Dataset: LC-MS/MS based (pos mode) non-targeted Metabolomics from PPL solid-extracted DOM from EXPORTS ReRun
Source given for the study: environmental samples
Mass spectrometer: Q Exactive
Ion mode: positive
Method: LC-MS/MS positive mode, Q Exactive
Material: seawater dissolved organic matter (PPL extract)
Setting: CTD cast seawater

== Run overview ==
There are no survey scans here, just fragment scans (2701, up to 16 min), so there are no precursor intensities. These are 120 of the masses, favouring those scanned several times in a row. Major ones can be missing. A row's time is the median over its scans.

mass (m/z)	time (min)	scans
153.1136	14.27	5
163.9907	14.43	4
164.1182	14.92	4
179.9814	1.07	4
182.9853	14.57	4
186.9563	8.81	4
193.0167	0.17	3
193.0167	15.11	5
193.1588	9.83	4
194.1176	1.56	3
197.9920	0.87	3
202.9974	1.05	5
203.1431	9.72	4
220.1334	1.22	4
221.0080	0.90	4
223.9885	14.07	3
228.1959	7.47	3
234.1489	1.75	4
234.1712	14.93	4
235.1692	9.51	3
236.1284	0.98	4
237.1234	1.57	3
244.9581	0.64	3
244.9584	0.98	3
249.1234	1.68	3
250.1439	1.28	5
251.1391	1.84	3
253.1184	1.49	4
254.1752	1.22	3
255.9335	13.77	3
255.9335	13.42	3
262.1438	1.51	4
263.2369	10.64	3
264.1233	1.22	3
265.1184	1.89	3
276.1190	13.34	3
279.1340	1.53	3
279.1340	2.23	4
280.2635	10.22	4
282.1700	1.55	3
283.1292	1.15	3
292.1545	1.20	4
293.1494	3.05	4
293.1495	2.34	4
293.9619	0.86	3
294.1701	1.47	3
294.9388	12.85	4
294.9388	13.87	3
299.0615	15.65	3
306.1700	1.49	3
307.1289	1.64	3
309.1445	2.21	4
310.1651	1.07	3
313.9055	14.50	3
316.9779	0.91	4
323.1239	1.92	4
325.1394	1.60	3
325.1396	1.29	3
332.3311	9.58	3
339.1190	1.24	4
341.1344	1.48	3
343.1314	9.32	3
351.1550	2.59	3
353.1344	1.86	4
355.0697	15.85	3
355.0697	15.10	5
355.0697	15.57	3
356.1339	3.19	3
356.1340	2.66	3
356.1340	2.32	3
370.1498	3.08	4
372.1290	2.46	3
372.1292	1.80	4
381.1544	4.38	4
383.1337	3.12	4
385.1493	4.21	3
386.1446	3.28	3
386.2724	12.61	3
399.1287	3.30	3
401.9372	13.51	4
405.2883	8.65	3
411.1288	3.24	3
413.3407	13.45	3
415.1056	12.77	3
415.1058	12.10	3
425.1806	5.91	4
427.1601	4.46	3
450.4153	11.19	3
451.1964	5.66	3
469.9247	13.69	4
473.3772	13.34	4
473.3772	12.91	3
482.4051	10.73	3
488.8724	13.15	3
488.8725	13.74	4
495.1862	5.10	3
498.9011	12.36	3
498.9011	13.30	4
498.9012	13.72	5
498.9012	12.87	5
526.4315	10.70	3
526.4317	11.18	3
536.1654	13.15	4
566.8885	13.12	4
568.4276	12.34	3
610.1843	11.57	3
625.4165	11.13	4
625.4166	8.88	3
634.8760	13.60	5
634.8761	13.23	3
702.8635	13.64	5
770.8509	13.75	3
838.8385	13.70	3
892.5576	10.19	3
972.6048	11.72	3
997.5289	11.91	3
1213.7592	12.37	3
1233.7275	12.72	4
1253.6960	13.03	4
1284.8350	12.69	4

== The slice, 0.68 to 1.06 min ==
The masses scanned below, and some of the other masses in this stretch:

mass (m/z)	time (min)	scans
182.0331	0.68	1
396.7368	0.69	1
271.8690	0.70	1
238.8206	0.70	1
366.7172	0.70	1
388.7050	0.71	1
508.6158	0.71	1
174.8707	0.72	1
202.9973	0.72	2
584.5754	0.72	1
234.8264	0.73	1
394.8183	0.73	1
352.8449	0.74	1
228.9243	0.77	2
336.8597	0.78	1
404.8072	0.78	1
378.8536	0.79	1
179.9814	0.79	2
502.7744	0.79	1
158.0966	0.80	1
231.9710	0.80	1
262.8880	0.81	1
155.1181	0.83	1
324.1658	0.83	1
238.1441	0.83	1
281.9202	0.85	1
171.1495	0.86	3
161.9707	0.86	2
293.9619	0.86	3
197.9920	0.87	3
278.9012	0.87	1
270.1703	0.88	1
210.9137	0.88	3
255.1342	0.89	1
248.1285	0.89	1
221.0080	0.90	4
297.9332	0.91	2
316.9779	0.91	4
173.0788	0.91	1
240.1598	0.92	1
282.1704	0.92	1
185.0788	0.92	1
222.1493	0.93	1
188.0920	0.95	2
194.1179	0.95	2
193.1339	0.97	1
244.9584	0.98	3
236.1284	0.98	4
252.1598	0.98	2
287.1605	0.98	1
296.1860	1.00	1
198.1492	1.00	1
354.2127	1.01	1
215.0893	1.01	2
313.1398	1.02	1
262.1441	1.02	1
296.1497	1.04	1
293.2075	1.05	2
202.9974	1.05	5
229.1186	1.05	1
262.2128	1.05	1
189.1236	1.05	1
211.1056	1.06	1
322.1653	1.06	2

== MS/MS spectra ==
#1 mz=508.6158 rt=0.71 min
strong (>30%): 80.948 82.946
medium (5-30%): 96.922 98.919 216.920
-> Likely inorganic or metal-containing ion. (p = 0.80)

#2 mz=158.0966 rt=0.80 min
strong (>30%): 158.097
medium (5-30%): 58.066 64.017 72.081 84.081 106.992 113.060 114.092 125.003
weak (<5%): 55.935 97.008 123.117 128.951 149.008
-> Fragments with one fitting formula: 84.081 C5H10N+.

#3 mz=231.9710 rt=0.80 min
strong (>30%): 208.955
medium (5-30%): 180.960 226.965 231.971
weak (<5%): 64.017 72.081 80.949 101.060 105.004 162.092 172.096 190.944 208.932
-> Likely inorganic or metal-containing ion. (p = 0.80)

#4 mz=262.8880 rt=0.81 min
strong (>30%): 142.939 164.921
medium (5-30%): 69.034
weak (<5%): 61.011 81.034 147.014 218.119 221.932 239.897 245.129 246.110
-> Likely inorganic or metal-containing ion. (p = 0.80)

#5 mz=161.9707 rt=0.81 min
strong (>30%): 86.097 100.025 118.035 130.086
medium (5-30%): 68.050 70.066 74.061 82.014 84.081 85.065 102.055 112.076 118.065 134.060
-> Neutral losses: SO3 to 82.014.

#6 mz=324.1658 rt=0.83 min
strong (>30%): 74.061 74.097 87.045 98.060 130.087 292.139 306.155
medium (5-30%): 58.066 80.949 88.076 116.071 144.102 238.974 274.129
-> C13H26NO8+; most likely C13H25NO8 as [M+H]+. No structure assigned. (p = 0.81).
Peaks: 58.066 = C3H8N+; 74.061 = C3H8NO+; 74.097 = C4H12N+; 87.045 = C4H7O2+; 88.076 = C4H10NO+; 98.060 = C5H8NO+; 116.071 = C5H10NO2+; 130.087 = C6H12NO2+; 144.102 = C7H14NO2+; 274.129 = C12H20NO6+; 292.139 = C12H22NO7+; 306.155 = C13H24NO7+

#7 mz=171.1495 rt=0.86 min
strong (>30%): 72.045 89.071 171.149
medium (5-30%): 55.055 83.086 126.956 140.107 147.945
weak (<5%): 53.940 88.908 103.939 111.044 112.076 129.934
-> C9H19N2O+; most likely C9H18N2O as [M+H]+. No structure assigned. (p = 0.89).
Peaks: 55.055 = C4H7+; 72.045 = C3H6NO+; 83.086 = C6H11+; 89.071 = C3H9N2O+; 140.107 = C8H14NO+; 171.149 = C9H19N2O+ (precursor)
Possible structures for C9H18N2O [M+H]+ (probability): 3-Cyclohexyl-1,1-dimethylurea, CN(C)C(=O)NC1CCCCC1 (0.14); not listed (0.86)

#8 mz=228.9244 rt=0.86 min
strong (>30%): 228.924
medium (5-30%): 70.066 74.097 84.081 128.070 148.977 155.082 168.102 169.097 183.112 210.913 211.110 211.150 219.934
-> Likely inorganic or metal-containing ion. A better scan would help confirm this. (p = 0.78)

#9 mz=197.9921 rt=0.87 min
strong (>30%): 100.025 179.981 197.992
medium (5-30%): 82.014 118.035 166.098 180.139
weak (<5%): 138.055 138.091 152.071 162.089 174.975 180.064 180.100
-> Neutral losses: H2O to 179.981, SO3 to 118.035.

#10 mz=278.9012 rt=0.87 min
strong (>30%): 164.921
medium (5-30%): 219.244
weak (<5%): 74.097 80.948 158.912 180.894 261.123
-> Likely inorganic or metal-containing ion. (p = 0.80)

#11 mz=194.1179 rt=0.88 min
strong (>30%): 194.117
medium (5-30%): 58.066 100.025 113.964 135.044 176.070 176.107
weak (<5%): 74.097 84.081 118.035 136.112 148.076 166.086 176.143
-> Tentative composition C11H16NO2+. (p = 0.79).
Peaks: 58.066 = C3H8N+; 74.097 = C4H12N+; 84.081 = C5H10N+; 135.044 = C8H7O2+; 136.112 = C9H14N+; 148.076 = C9H10NO+; 166.086 = C9H12NO2+; 194.117 = C11H16NO2+ (precursor)

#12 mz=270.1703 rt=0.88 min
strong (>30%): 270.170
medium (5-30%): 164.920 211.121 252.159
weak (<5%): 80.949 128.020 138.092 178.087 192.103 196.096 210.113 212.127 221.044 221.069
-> Tentative composition C14H24NO4+.

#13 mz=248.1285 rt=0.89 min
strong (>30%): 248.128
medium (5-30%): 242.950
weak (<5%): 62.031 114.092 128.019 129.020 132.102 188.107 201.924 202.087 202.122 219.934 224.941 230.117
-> Neutral losses: CH2O2 to 202.122, C2H6O to 202.087, C2H4O2 to 188.107. Fragments with one fitting formula: 114.092 C6H12NO+.

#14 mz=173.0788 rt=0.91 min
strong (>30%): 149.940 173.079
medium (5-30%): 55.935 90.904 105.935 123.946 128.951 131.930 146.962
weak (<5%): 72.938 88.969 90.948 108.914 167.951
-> Likely inorganic or metal-containing ion. (p = 0.80)

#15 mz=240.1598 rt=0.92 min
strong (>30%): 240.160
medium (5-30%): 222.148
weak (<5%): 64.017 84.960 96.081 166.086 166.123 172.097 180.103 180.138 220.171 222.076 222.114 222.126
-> Ion formula C13H22NO3+; adduct and structure open. A better scan would help confirm this.

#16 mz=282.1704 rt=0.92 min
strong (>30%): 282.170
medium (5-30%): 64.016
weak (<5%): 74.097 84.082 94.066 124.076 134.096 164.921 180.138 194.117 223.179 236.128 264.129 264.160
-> Tentative composition C15H24NO4+. (p = 0.53).
Peaks: 74.097 = C4H12N+; 84.082 = C5H10N+; 94.066 = C6H8N+; 124.076 = C7H10NO+; 134.096 = C9H12N+; 180.138 = C11H18NO+; 194.117 = C11H16NO2+; 236.128 = C13H18NO3+; 264.160 = C15H22NO3+; 282.170 = C15H24NO4+ (precursor)
Possible structures for C15H23NO4 [M+H]+ (probability): ethyl 4-[bis(2-hydroxypropyl)amino]benzoate, CCOC(=O)c1ccc(N(CC(C)O)CC(C)O)cc1 (0.39); not listed (0.61)

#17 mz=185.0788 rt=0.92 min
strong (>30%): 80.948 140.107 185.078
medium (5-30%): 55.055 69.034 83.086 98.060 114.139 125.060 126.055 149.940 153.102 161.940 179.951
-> Fragments with one fitting formula: 126.055 C6H8NO2+, 83.086 C6H11+.

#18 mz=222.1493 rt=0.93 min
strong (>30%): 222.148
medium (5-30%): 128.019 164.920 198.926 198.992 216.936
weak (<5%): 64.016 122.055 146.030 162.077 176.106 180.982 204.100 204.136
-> Tentative composition C13H20NO2+. This spectrum alone may not be enough to confirm it.

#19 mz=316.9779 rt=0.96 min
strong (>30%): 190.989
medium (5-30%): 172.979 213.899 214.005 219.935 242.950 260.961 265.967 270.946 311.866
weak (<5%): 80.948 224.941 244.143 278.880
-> Likely inorganic or metal-containing ion. (p = 0.80)

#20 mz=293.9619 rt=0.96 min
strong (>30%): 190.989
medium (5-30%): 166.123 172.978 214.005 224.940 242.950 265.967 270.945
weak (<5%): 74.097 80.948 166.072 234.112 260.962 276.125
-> Likely inorganic or metal-containing ion. (p = 0.80)

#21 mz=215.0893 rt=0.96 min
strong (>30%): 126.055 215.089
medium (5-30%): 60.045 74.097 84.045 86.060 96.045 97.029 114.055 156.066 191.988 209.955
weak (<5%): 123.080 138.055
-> Fragments with one fitting formula: 138.055 C7H8NO2+, 96.045 C5H6NO+, 86.060 C4H8NO+, 84.045 C4H6NO+, 60.045 C2H6NO+.

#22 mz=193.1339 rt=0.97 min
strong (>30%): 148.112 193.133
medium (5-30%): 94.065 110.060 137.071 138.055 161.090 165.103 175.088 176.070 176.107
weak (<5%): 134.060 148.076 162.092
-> Tentative composition C11H17N2O+. (p = 0.87).
Peaks: 94.065 = C6H8N+; 110.060 = C6H8NO+; 134.060 = C8H8NO+; 137.071 = C7H9N2O+; 148.076 = C9H10NO+; 148.112 = C10H14N+; 165.103 = C9H13N2O+; 176.107 = C11H14NO+; 193.133 = C11H17N2O+ (precursor)

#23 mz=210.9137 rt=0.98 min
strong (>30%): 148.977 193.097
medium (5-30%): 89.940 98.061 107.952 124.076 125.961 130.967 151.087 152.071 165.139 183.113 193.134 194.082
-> No annotation.

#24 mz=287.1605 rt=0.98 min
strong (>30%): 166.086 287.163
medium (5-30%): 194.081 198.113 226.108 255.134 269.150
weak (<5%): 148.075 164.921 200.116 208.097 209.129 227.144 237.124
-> Tentative composition C13H23N2O5+. (p = 0.75).
Peaks: 148.075 = C9H10NO+; 166.086 = C9H12NO2+; 198.113 = C10H16NO3+; 208.097 = C11H14NO3+; 209.129 = C11H17N2O2+; 226.108 = C11H16NO4+; 237.124 = C12H17N2O3+; 255.134 = C12H19N2O4+; 269.150 = C13H21N2O4+; 287.163 = C13H23N2O5+ (precursor)

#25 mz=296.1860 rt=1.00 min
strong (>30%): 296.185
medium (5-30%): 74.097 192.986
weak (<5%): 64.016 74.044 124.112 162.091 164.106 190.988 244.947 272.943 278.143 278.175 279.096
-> Tentative composition C16H26NO4+. A better scan would help confirm this.

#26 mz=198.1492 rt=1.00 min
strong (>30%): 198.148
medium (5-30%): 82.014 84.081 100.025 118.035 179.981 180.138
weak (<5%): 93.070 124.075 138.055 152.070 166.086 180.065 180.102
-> Tentative composition C11H20NO2+. Possibly formed in the source.

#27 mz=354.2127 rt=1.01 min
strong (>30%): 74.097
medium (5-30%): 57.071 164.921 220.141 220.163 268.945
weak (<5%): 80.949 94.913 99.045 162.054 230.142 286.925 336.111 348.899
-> Tentative formulas, best first: C15H32NO8+ 0.09. Fragments with one fitting formula: 74.097 C4H12N+.

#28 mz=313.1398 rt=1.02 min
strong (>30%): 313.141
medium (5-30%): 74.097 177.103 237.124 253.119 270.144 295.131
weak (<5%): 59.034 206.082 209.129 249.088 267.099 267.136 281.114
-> Tentative composition C14H21N2O6+. A better scan would help confirm this. (p = 0.79).
Peaks: 74.097 = C4H12N+; 177.103 = C10H13N2O+; 206.082 = C11H12NO3+; 209.129 = C11H17N2O2+; 237.124 = C12H17N2O3+; 249.088 = C12H13N2O4+; 253.119 = C12H17N2O4+; 267.099 = C12H15N2O5+; 267.136 = C13H19N2O4+; 281.114 = C13H17N2O5+; 295.131 = C14H19N2O5+; 313.141 = C14H21N2O6+ (precursor)

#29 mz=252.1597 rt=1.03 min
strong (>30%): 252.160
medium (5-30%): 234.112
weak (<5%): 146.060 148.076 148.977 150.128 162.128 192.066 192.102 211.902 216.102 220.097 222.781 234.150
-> Ion formula C14H22NO3+; adduct and structure open. A better scan would help confirm this.

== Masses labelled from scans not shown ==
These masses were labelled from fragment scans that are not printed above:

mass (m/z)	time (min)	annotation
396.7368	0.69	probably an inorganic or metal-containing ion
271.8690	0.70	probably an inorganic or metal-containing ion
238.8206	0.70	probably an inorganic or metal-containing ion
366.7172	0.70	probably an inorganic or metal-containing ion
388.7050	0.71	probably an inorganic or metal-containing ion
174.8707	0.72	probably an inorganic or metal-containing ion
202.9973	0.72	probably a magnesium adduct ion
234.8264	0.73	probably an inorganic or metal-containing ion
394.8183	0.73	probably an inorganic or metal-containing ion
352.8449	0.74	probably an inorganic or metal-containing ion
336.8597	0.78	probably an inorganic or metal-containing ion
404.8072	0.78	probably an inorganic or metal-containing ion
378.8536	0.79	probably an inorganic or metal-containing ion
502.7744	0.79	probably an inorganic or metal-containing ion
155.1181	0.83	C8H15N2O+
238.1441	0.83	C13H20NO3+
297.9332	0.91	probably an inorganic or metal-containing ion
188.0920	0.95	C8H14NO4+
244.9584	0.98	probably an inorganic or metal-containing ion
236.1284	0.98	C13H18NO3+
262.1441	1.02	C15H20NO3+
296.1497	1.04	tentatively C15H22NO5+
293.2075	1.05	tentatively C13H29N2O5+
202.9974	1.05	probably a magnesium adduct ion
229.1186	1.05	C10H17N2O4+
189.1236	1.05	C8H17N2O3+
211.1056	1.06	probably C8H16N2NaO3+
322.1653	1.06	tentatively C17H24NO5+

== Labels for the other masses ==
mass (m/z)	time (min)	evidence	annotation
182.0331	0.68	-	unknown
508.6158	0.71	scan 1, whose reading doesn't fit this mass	unknown
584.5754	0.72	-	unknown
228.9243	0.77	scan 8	probably an inorganic or metal-containing ion
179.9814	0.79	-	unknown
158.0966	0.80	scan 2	unknown
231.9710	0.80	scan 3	probably an inorganic or metal-containing ion
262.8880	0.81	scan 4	probably an inorganic or metal-containing ion
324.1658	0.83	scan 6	probably C13H25NO8 [M+H]+
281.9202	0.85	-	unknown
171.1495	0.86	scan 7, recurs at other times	probably C9H18N2O [M+H]+ (perhaps background, or a peak's tail)
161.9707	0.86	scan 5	unknown
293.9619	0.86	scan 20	probably an inorganic or metal-containing ion
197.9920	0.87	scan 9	unknown
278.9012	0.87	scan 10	probably an inorganic or metal-containing ion
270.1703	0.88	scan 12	tentatively C14H24NO4+
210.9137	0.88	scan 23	unknown
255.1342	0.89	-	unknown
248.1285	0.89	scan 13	unknown
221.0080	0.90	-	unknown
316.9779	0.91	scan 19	probably an inorganic or metal-containing ion
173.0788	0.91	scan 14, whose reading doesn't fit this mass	unknown
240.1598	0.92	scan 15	probably C13H22NO3+
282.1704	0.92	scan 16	tentatively C15H24NO4+
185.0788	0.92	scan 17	unknown
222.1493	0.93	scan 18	tentatively C13H20NO2+
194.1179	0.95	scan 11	tentatively C11H16NO2+
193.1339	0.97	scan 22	tentatively C11H17N2O+
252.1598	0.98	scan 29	probably C14H22NO3+
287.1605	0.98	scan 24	tentatively C13H23N2O5+
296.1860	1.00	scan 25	tentatively C16H26NO4+
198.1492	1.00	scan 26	tentatively C11H20NO2+
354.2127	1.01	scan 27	unknown
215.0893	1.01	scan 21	unknown
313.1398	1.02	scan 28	tentatively C14H21N2O6+
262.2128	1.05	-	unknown